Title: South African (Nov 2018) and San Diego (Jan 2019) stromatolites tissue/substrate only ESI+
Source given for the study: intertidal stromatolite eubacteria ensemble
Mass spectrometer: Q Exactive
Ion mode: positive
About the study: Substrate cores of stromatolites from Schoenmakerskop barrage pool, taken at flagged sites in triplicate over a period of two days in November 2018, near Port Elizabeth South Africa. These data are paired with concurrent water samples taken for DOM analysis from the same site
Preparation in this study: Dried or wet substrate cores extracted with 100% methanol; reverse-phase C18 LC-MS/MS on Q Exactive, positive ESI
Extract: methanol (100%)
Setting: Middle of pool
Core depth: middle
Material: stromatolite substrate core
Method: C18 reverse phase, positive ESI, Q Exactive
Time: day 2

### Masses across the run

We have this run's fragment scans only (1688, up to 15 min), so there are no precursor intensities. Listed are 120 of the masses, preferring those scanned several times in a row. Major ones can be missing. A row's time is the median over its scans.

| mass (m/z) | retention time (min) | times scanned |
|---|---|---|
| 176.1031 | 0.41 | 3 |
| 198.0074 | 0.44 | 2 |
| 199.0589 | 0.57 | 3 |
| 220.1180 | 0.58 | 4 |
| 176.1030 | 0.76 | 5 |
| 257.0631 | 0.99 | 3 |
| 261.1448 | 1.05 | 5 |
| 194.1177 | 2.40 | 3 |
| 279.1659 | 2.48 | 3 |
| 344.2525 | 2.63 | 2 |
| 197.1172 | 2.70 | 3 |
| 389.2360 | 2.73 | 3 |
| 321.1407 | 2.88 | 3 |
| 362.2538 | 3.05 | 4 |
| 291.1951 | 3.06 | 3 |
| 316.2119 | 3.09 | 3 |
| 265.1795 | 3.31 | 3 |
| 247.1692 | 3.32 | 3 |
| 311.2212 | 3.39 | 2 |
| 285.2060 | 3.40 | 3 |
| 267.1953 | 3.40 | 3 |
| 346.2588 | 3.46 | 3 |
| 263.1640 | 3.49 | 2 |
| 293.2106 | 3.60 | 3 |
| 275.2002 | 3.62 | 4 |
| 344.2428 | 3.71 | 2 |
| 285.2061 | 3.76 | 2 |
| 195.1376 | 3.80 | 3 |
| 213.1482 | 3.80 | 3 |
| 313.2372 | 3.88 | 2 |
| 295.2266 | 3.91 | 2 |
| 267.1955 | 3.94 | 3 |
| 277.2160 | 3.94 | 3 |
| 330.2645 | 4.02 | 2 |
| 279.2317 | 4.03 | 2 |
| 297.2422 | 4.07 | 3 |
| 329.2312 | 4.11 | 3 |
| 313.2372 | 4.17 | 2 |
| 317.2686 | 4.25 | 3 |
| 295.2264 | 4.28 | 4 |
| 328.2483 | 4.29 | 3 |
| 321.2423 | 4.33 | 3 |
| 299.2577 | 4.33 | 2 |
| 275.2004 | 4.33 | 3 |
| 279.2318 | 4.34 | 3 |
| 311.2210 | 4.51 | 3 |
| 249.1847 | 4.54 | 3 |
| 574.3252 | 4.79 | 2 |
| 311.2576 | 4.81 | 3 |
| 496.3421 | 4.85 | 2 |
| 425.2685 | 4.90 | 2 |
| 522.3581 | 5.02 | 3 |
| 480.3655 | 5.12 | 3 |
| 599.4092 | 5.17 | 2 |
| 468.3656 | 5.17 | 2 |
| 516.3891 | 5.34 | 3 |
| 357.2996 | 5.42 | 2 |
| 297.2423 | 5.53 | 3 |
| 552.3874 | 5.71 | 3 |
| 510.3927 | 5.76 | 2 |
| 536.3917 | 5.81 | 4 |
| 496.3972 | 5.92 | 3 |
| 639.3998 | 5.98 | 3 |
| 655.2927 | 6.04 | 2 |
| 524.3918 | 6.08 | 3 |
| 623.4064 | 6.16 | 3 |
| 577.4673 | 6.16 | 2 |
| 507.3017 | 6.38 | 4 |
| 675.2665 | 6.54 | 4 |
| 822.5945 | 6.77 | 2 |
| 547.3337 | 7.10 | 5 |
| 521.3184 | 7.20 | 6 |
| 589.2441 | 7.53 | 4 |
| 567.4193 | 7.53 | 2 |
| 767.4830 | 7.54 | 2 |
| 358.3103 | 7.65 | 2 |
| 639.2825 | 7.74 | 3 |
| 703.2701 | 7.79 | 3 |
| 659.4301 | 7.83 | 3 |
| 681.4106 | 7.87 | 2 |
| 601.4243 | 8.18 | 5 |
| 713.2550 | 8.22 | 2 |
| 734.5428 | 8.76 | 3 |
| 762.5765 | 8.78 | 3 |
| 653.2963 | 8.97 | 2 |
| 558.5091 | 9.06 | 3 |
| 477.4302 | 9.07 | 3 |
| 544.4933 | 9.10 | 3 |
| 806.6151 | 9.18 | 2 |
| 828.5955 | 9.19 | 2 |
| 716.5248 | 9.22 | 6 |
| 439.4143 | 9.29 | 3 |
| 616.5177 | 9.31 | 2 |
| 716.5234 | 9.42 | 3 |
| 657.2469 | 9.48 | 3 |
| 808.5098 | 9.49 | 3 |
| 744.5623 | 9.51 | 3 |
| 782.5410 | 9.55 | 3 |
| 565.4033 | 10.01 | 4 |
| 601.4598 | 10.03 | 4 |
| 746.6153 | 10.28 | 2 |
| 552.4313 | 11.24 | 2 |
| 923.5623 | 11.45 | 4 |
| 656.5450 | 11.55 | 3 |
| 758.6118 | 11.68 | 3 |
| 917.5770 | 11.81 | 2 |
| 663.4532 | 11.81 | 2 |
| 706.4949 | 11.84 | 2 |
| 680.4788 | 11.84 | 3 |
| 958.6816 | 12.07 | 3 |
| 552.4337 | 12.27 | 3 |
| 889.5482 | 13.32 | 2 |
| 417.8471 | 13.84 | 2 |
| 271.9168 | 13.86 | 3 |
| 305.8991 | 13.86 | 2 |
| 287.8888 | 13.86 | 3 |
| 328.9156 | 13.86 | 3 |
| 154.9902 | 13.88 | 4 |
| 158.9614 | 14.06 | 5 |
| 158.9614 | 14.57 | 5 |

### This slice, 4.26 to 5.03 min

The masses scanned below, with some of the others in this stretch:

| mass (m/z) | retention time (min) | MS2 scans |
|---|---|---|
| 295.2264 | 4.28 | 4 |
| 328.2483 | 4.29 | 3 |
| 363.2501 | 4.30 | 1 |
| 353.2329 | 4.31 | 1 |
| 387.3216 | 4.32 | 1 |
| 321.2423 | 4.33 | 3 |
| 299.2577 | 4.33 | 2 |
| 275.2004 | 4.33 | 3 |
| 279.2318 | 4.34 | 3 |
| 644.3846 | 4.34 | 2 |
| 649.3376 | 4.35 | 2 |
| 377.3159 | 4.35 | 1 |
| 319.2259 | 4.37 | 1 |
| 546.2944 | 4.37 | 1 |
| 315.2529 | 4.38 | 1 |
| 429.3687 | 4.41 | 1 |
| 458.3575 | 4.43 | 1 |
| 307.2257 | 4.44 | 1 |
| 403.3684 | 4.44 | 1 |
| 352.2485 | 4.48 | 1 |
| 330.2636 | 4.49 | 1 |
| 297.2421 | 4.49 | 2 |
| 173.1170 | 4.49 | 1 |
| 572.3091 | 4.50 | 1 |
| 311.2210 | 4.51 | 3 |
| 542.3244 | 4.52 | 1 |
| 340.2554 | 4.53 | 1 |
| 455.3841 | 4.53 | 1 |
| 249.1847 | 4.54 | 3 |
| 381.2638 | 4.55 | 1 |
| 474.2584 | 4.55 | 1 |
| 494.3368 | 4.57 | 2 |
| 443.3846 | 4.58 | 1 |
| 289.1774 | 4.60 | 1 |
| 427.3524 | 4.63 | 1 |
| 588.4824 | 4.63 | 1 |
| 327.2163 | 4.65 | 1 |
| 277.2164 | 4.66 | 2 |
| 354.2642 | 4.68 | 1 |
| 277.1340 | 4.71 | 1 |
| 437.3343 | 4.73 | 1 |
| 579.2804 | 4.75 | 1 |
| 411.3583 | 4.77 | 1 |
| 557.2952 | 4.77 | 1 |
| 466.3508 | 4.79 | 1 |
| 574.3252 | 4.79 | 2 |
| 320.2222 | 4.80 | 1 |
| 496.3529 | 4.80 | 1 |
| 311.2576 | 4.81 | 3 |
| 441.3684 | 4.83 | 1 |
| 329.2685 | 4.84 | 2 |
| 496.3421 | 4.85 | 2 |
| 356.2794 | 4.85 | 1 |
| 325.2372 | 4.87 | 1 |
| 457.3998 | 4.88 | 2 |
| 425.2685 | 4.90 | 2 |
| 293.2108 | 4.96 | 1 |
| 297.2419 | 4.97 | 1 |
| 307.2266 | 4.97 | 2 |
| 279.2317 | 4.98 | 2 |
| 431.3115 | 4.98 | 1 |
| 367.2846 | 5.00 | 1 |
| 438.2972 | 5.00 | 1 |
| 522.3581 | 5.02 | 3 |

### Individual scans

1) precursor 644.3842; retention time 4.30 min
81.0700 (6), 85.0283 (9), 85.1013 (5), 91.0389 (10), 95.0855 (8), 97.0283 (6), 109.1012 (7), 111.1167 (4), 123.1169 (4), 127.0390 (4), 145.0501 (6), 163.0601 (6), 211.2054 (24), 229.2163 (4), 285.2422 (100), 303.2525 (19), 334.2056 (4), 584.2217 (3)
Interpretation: Ion formula probably C29H58NO14+.
Peak assignments:
  303.2525 = C17H35O4+
  285.2422 = C17H33O3+
  229.2163 = C14H29O2+
  211.2054 = C14H27O+
  163.0601 = C6H11O5+
  145.0501 = C6H9O4+
  127.0390 = C6H7O3+
  123.1169 = C9H15+
  109.1012 = C8H13+
  97.0283 = C5H5O2+
  95.0855 = C7H11+
  91.0389 = C3H7O3+
  85.1013 = C6H13+
  85.0283 = C4H5O2+
  81.0700 = C6H9+

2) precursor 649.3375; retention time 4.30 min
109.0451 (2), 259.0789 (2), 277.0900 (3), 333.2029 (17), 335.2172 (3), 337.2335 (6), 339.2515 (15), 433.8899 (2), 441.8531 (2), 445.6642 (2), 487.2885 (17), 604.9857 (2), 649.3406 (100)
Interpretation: Ion formula probably C29H54NaO14+.
Peak assignments:
  649.3406 = precursor
  487.2885 = C23H44NaO9+
  337.2335 = C18H34NaO4+
  333.2029 = C18H30NaO4+
  277.0900 = C9H18NaO8+
  259.0789 = C9H16NaO7+

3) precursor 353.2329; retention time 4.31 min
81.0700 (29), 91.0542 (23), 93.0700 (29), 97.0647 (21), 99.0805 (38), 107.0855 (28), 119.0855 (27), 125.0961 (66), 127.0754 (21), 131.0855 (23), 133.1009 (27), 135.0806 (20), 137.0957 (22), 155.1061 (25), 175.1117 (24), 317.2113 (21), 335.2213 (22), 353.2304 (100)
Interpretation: Ion formula C20H33O5+; adduct and structure open. Estimated probability 1.00.
Peak assignments:
  353.2304 = precursor
  335.2213 = C20H31O4+ loss of H2O
  317.2113 = C20H29O3+ loss of 2 H2O
  175.1117 = C12H15O+
  155.1061 = C9H15O2+
  137.0957 = C9H13O+
  135.0806 = C9H11O+
  133.1009 = C10H13+
  131.0855 = C10H11+
  127.0754 = C7H11O2+
  125.0961 = C8H13O+
  119.0855 = C9H11+
  107.0855 = C8H11+
  99.0805 = C6H11O+
  97.0647 = C6H9O+
  93.0700 = C7H9+
  91.0542 = C7H7+
  81.0700 = C6H9+

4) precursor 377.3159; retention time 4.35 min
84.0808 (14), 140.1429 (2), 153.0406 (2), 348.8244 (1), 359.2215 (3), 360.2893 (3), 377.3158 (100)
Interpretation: Ion formula C23H41N2O2+; adduct and structure open. Estimated probability 0.95.
Peak assignments:
  377.3158 = precursor
  360.2893 = C23H38NO2+ loss of NH3
  140.1429 = C9H18N+
  84.0808 = C5H10N+

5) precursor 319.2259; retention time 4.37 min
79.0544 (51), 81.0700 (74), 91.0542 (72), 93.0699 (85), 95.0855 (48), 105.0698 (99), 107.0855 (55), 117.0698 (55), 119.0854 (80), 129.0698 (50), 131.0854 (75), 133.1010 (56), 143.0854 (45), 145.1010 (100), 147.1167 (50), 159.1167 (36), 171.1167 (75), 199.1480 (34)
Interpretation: Ion formula probably C18H32NaO3+. This ion alone may not settle the call. Estimated probability 0.77.
Peak assignments:
  199.1480 = C15H19+
  171.1167 = C13H15+
  159.1167 = C12H15+
  147.1167 = C11H15+
  145.1010 = C11H13+
  143.0854 = C11H11+
  133.1010 = C10H13+
  131.0854 = C10H11+
  129.0698 = C10H9+
  119.0854 = C9H11+
  117.0698 = C9H9+
  107.0855 = C8H11+
  105.0698 = C8H9+
  95.0855 = C7H11+
  93.0699 = C7H9+
  91.0542 = C7H7+
  81.0700 = C6H9+
  79.0544 = C6H7+

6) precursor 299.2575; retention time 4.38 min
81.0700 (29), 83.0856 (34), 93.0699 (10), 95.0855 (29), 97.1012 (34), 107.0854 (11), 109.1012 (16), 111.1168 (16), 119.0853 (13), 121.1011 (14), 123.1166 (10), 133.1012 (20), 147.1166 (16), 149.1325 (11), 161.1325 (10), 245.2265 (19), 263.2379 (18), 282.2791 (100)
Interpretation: Ion C18H35O3+, likely [M+H]+ of C18H34O3; structure open. Estimated probability 0.77.
Candidates for C18H34O3 [M+H]+, with the chance of each:
  FA 18:1+1O, CCCCCCCCC1OC1CCCCCCCC(=O)O 0.15
  10-Oxooctadecanoic acid, CCCCCCCCC(=O)CCCCCCCCC(=O)O 0.05
  12-Oxooctadecanoic acid, CCCCCCC(=O)CCCCCCCCCCC(=O)O 0.04
  not listed 0.76
Peak assignments:
  263.2379 = C18H31O+ loss of 2 H2O
  245.2265 = C18H29+ loss of 3 H2O
  161.1325 = C12H17+
  149.1325 = C11H17+
  147.1166 = C11H15+
  133.1012 = C10H13+
  123.1166 = C9H15+
  119.0853 = C9H11+
  111.1168 = C8H15+
  109.1012 = C8H13+
  107.0854 = C8H11+
  97.1012 = C7H13+
  95.0855 = C7H11+
  93.0699 = C7H9+
  83.0856 = C6H11+
  81.0700 = C6H9+

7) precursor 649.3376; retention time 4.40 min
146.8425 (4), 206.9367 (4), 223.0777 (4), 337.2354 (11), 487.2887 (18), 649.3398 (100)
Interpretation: Ion formula probably C29H54NaO14+.
Peak assignments:
  649.3398 = precursor
  487.2887 = C23H44NaO9+
  337.2354 = C18H34NaO4+

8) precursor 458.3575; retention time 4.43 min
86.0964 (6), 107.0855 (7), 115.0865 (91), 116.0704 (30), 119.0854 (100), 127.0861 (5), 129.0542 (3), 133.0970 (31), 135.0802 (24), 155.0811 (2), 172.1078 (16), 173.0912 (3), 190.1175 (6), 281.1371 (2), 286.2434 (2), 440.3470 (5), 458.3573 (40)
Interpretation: Ion C24H48N3O5+, likely [M+H]+ of C24H47N3O5; structure open. Estimated probability 0.95.
Candidates for C24H47N3O5 [M+H]+, with the chance of each:
  CCCCCCCCCCCCCCC(O)CC(=O)NCC(=O)NC(CCCN)C(=O)O (in silico) 0.22
  not listed 0.78
Peak assignments:
  458.3573 = precursor
  440.3470 = C24H46N3O4+ loss of H2O
  190.1175 = C7H16N3O3+
  172.1078 = C7H14N3O2+
  135.0802 = C9H11O+
  133.0970 = C5H13N2O2+
  127.0861 = C6H11N2O+
  119.0854 = C9H11+
  116.0704 = C5H10NO2+
  115.0865 = C5H11N2O+
  107.0855 = C8H11+
  86.0964 = C5H12N+

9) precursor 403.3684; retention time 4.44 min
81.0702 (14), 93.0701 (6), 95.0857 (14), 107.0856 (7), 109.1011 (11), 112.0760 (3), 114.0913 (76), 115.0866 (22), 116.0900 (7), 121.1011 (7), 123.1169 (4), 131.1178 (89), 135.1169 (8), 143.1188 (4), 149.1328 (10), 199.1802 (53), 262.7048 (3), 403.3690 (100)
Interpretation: Ion C26H47N2O+, likely [M+H]+ of C26H46N2O; structure open. Estimated probability 0.97.
Candidates for C26H46N2O [M+H]+, with the chance of each:
  CC(=O)NCCCCN(CC=C(C)C)CC=C(C)CCC=C(C)CCC=C(C)C (in silico) 0.16
  not listed 0.84
Peak assignments:
  403.3690 = precursor
  199.1802 = C11H23N2O+
  149.1328 = C11H17+
  143.1188 = C7H15N2O+
  135.1169 = C10H15+
  131.1178 = C6H15N2O+
  123.1169 = C9H15+
  115.0866 = C5H11N2O+
  114.0913 = C6H12NO+
  109.1011 = C8H13+
  107.0856 = C8H11+
  95.0857 = C7H11+
  93.0701 = C7H9+
  81.0702 = C6H9+

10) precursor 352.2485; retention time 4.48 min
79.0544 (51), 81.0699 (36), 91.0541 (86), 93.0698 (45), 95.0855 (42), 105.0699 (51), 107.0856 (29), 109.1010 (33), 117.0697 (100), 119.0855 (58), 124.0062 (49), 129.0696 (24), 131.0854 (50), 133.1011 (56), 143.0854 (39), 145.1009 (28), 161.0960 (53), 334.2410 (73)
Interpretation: Ion C20H34NO4+, likely [M+NH4]+ of C20H30O4; structure open. Estimated probability 0.96.
Peak assignments:
  161.0960 = C11H13O+
  145.1009 = C11H13+
  143.0854 = C11H11+
  133.1011 = C10H13+
  131.0854 = C10H11+
  129.0696 = C10H9+
  119.0855 = C9H11+
  117.0697 = C9H9+
  109.1010 = C8H13+
  107.0856 = C8H11+
  105.0699 = C8H9+
  95.0855 = C7H11+
  93.0698 = C7H9+
  91.0541 = C7H7+
  81.0699 = C6H9+
  79.0544 = C6H7+

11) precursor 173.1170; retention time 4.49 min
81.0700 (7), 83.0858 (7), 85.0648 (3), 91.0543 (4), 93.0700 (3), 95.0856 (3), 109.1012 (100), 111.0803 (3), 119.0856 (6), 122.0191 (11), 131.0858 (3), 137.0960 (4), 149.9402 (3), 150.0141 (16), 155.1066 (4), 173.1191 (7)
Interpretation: Ion C9H17O3+, likely [M+H]+ of C9H16O3; structure open. Estimated probability 0.92.
Candidates for C9H16O3 [M+H]+, with the chance of each:
  FA 9:1+1O, O=CCCCCCCCC(=O)O 0.07
  8-oxo-nonanoic acid, CC(=O)CCCCCCC(=O)O 0.07
  not listed 0.86
Peak assignments:
  173.1191 = precursor
  155.1066 = C9H15O2+ loss of H2O
  119.0856 = C9H11+ loss of 3 H2O
  109.1012 = C8H13+ loss of CH2O2 + H2O
  91.0543 = C7H7+
  83.0858 = C6H11+ loss of C3H6O3
  81.0700 = C6H9+ loss of C3H8O3

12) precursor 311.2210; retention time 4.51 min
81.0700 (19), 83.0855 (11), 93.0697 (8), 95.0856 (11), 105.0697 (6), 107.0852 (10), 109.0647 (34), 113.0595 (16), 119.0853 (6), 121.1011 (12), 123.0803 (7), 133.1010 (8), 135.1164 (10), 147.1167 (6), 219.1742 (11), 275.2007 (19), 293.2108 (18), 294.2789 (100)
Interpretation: Ion formula C18H31O4+; adduct and structure open. Estimated probability 1.00.
Peak assignments:
  293.2108 = C18H29O3+ loss of H2O
  275.2007 = C18H27O2+ loss of 2 H2O
  219.1742 = C15H23O+ loss of C3H8O3
  147.1167 = C11H15+
  135.1164 = C10H15+
  133.1010 = C10H13+
  123.0803 = C8H11O+
  119.0853 = C9H11+
  113.0595 = C6H9O2+
  109.0647 = C7H9O+
  107.0852 = C8H11+
  105.0697 = C8H9+
  95.0856 = C7H11+
  93.0697 = C7H9+
  83.0855 = C6H11+
  81.0700 = C6H9+

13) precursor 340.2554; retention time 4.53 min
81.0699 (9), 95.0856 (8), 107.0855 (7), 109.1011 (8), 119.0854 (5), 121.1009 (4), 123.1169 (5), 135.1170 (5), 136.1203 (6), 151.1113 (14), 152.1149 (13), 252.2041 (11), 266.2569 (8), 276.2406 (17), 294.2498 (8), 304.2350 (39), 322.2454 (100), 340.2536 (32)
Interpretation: Ion formula probably C20H35O4+. What was isolated is the M+1 isotope of that ion.

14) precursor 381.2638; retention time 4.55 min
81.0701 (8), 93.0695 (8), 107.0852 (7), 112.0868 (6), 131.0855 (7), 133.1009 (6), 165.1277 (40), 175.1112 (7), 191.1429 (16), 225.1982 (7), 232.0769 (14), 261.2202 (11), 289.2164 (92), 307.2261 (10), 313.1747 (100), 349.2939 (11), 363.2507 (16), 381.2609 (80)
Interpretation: Fragments with one fitting formula: 165.1277 C11H17O+, 133.1009 C10H13+, 131.0855 C10H11+, 112.0868 C5H10N3+, 107.0852 C8H11+, 93.0695 C7H9+, 81.0701 C6H9+.

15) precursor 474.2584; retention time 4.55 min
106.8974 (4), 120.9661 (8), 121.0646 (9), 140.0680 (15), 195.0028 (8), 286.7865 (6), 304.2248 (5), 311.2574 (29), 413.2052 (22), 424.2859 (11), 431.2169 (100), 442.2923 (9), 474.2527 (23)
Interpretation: Ion C21H42NNaO7P+, likely [M+Na]+ of C21H42NO7P; structure open. Estimated probability 0.95.
Peak assignments:
  431.2169 = C19H37NaO7P+ loss of C2H5N
  413.2052 = C19H35NaO6P+ loss of C2H7NO
  311.2574 = C19H35O3+
  304.2248 = C17H31NNaO2+
  195.0028 = C3H9NaO6P+
  140.0680 = C5H11NNaO2+
  121.0646 = C8H9O+

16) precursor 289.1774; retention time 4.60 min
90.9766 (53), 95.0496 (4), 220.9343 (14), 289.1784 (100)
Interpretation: Ion formula C16H26NaO3+; adduct and structure open. This ion alone may not settle the call.

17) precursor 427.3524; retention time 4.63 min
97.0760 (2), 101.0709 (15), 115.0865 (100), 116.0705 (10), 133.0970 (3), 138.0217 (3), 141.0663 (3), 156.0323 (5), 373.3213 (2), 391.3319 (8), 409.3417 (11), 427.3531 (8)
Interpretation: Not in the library, but it fragments like Ornithine-C19:0 (CCCCCCCCCCCCCCCCCCC(=O)NC(CCCN)C(=O)O) offset by +13.9793 = +O -H2. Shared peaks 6, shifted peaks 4. That gives C24H46N2O4 ([M+H]+). Treat the relationship as a lead only.
Peak assignments:
  427.3531 = precursor
  409.3417 = C24H45N2O3+ loss of H2O
  391.3319 = C24H43N2O2+ loss of 2 H2O
  133.0970 = C5H13N2O2+
  116.0705 = C5H10NO2+
  115.0865 = C5H11N2O+
  101.0709 = C4H9N2O+
  97.0760 = C5H9N2+

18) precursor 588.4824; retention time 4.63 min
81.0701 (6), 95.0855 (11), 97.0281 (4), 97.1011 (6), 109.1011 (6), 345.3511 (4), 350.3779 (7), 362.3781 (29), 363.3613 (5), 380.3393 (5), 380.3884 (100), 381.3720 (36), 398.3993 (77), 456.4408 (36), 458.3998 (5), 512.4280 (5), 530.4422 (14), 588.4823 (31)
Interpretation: Mass differences fit C5H8O4 to 456.4408. Formula candidates: C33H66NO7+, score 0.84. If C33H66NO7+: assigned product ions: 530.4422 C30H60NO6+, 458.3998 C30H52NO2+, 456.4408 C28H58NO3+, 398.3993 C25H52NO2+, 381.3720 C25H49O2+, 380.3884 C25H50NO+, 363.3613 C25H47O+, 362.3781 C25H48N+, 350.3779 C24H48N+, 109.1011 C8H13+, 97.1011 C7H13+, 97.0281 C5H5O2+, 95.0855 C7H11+, 81.0701 C6H9+.

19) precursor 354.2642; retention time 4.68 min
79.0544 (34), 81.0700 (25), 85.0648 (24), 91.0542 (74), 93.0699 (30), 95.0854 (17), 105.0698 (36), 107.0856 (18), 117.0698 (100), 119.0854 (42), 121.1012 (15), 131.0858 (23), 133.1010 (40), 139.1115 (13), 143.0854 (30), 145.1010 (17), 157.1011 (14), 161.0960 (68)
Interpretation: Ion formula C20H36NO4+; adduct and structure open. Estimated probability 1.00.
Peak assignments:
  161.0960 = C11H13O+
  157.1011 = C12H13+
  145.1010 = C11H13+
  143.0854 = C11H11+
  139.1115 = C9H15O+
  133.1010 = C10H13+
  131.0858 = C10H11+
  119.0854 = C9H11+
  117.0698 = C9H9+
  107.0856 = C8H11+
  105.0698 = C8H9+
  95.0854 = C7H11+
  93.0699 = C7H9+
  91.0542 = C7H7+
  85.0648 = C5H9O+
  81.0700 = C6H9+
  79.0544 = C6H7+

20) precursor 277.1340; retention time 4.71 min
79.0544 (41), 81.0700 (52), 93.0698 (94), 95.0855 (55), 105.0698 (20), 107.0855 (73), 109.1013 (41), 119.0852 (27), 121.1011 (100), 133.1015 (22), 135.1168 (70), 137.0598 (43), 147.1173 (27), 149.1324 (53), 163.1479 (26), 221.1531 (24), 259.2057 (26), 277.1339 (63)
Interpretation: Fragments with one fitting formula: 163.1479 C12H19+, 149.1324 C11H17+, 147.1173 C11H15+, 135.1168 C10H15+, 133.1015 C10H13+, 119.0852 C9H11+, 109.1013 C8H13+, 107.0855 C8H11+, 105.0698 C8H9+, 95.0855 C7H11+, 93.0698 C7H9+, 81.0700 C6H9+, 79.0544 C6H7+. Formula candidates: C18H17N2O+, score 0.15.

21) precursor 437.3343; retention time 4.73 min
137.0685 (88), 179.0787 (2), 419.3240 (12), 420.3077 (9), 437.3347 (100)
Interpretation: Ion C23H46N2NaO4+, likely [M+Na]+ of C23H46N2O4; structure open. Estimated probability 0.99.
Peak assignments:
  437.3347 = precursor
  420.3077 = C23H43NNaO4+ loss of NH3
  419.3240 = C23H44N2NaO3+ loss of H2O
  137.0685 = C5H10N2NaO+

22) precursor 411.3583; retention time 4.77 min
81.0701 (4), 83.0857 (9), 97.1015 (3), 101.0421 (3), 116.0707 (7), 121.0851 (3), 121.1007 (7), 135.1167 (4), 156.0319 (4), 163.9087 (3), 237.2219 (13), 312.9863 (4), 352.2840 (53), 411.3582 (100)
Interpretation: Ion formula probably C24H47N2O3+. Estimated probability 0.82.
Peak assignments:
  411.3582 = precursor
  352.2840 = C21H38NO3+ loss of C3H9N
  237.2219 = C16H29O+
  135.1167 = C10H15+
  116.0707 = C5H10NO2+
  97.1015 = C7H13+
  83.0857 = C6H11+
  81.0701 = C6H9+

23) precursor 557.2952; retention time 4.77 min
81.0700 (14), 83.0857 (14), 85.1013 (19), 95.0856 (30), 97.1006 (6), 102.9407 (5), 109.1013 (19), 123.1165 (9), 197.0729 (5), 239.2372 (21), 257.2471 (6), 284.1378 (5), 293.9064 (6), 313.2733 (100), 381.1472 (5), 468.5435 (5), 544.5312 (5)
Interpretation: Ion C25H49O11S+, likely [M+H]+ of C25H48O11S; structure open. Estimated probability 0.95.
Peak assignments:
  313.2733 = C19H37O3+
  257.2471 = C16H33O2+
  239.2372 = C16H31O+
  123.1165 = C9H15+
  109.1013 = C8H13+
  97.1006 = C7H13+
  95.0856 = C7H11+
  85.1013 = C6H13+
  83.0857 = C6H11+
  81.0700 = C6H9+

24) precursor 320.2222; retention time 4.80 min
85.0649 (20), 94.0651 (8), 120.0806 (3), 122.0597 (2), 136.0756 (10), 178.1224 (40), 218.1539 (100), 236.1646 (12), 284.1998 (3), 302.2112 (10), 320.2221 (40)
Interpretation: Ion C19H30NO3+, likely [M+H]+ of C19H29NO3; structure open. Estimated probability 0.94.
Peak assignments:
  320.2221 = precursor
  302.2112 = C19H28NO2+ loss of H2O
  236.1646 = C14H22NO2+ loss of C5H8O
  218.1539 = C14H20NO+
  178.1224 = C11H16NO+
  136.0756 = C8H10NO+
  94.0651 = C6H8N+
  85.0649 = C5H9O+

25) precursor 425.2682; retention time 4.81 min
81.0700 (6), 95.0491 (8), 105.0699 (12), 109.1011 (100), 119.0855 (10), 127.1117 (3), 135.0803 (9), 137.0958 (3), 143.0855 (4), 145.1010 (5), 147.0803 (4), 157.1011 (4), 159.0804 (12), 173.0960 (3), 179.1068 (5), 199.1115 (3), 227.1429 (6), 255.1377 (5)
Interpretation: Ion formula C27H37O4+; adduct and structure open. Estimated probability 1.00.
Peak assignments:
  255.1377 = C17H19O2+
  227.1429 = C16H19O+
  179.1068 = C11H15O2+
  159.0804 = C11H11O+
  145.1010 = C11H13+
  143.0855 = C11H11+
  135.0803 = C9H11O+
  119.0855 = C9H11+
  109.1011 = C8H13+
  105.0699 = C8H9+
  95.0491 = C6H7O+
  81.0700 = C6H9+

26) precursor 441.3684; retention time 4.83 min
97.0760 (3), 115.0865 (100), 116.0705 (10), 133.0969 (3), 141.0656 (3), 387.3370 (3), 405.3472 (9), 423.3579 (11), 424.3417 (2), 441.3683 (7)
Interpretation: Ion C25H49N2O4+, likely [M+H]+ of C25H48N2O4; structure open. Estimated probability 0.94. Class: Carboxylic acids and derivatives.
Peak assignments:
  441.3683 = precursor
  423.3579 = C25H47N2O3+ loss of H2O
  405.3472 = C25H45N2O2+ loss of 2 H2O
  116.0705 = C5H10NO2+
  115.0865 = C5H11N2O+

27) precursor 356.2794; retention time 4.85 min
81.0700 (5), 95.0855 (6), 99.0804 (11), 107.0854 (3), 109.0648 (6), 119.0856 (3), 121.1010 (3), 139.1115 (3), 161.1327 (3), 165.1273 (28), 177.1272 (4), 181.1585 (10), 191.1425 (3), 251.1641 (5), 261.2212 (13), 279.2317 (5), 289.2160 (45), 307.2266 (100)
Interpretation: Ion C20H38NO4+, likely [M+NH4]+ of C20H34O4; structure open. Estimated probability 0.98.
Peak assignments:
  307.2266 = C19H31O3+
  289.2160 = C19H29O2+
  279.2317 = C18H31O2+ loss of C2H7NO2
  261.2212 = C18H29O+
  181.1585 = C12H21O+
  165.1273 = C11H17O+
  109.0648 = C7H9O+
  99.0804 = C6H11O+
  95.0855 = C7H11+
  81.0700 = C6H9+

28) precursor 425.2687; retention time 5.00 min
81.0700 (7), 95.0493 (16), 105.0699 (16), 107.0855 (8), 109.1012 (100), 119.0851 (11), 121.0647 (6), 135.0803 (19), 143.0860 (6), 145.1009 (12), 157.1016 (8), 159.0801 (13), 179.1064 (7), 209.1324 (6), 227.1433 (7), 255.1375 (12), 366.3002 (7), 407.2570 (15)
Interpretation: Ion formula C27H37O4+; adduct and structure open. Estimated probability 1.00.
Peak assignments:
  407.2570 = C27H35O3+ loss of H2O
  255.1375 = C17H19O2+
  227.1433 = C16H19O+
  209.1324 = C16H17+
  179.1064 = C11H15O2+
  159.0801 = C11H11O+
  157.1016 = C12H13+
  145.1009 = C11H13+
  143.0860 = C11H11+
  135.0803 = C9H11O+
  121.0647 = C8H9O+
  119.0851 = C9H11+
  109.1012 = C8H13+
  107.0855 = C8H11+
  105.0699 = C8H9+
  95.0493 = C6H7O+
  81.0700 = C6H9+

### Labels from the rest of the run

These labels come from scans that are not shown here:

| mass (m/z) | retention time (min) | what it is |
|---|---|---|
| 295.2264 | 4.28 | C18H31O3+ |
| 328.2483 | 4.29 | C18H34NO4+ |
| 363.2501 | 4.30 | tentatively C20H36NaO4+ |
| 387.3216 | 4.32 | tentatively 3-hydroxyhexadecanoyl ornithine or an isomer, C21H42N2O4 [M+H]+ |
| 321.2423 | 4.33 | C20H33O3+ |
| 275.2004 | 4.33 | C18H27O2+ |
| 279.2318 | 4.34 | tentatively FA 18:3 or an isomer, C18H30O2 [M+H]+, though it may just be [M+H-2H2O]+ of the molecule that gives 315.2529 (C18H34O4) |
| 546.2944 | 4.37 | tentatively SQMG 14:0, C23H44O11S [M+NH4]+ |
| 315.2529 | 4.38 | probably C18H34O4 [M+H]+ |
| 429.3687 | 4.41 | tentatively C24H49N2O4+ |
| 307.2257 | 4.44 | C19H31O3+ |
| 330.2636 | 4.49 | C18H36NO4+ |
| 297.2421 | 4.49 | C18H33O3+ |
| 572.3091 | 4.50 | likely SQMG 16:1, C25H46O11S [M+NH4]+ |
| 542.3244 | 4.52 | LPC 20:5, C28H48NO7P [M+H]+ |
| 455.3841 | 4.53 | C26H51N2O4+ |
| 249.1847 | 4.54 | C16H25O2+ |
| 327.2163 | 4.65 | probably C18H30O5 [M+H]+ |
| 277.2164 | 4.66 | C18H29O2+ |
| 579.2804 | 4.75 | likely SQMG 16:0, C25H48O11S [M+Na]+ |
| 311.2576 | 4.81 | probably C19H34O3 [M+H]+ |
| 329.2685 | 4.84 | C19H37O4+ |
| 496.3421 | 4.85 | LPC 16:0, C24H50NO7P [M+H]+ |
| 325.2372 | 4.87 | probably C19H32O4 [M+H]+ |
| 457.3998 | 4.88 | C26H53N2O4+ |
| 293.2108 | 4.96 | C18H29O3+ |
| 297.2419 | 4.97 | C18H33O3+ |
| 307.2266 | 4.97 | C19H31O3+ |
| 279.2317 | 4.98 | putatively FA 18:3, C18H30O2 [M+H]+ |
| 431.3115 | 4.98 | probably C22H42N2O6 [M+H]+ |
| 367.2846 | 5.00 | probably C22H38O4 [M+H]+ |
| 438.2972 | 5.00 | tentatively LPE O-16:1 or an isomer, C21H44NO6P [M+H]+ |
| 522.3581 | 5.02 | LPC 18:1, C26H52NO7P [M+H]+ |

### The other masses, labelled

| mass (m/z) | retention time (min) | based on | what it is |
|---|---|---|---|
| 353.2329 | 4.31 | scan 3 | C20H33O5+ |
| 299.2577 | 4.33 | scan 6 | probably C18H34O3 [M+H]+ |
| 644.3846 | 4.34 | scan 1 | tentatively C29H58NO14+ |
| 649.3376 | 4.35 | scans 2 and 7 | tentatively C29H54NaO14+ |
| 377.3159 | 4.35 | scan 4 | C23H41N2O2+ |
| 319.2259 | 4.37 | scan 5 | tentatively C18H32NaO3+ |
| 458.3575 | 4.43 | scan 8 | probably C24H47N3O5 [M+H]+ |
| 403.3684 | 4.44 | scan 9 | probably C26H46N2O [M+H]+ |
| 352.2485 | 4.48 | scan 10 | probably C20H30O4 [M+NH4]+ |
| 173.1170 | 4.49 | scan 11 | probably C9H16O3 [M+H]+ |
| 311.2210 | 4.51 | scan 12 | C18H31O4+ |
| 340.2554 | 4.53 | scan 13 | perhaps an isotope peak of C20H35O4+ |
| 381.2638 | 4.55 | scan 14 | unassigned |
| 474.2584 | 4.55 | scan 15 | probably C21H42NO7P [M+Na]+ |
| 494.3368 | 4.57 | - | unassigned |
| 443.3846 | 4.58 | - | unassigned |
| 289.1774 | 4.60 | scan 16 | probably C16H26NaO3+ |
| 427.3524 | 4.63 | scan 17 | probably C24H46N2O4 [M+H]+ |
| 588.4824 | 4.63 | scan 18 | unassigned |
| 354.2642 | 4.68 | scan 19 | C20H36NO4+ |
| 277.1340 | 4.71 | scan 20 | unassigned |
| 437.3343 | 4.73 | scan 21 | probably C23H46N2O4 [M+Na]+ |
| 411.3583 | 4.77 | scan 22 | tentatively C24H47N2O3+ |
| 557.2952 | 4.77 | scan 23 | probably C25H48O11S [M+H]+ |
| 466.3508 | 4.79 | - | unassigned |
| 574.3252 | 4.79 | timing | probably [M+NH4]+ of the molecule that gives 579.2804 (likely SQMG 16:0) |
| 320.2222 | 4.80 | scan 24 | probably C19H29NO3 [M+H]+ |
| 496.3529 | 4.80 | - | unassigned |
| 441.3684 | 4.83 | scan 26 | probably C25H48N2O4 [M+H]+ |
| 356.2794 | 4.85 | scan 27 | probably C20H34O4 [M+NH4]+ |
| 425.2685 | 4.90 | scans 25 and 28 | C27H37O4+ |

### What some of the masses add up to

- At 4.75 min, 2 masses probably come from one molecule, likely SQMG 16:0 (C25H48O11S): 579.2804 [M+Na]+ and 574.3252 [M+NH4]+.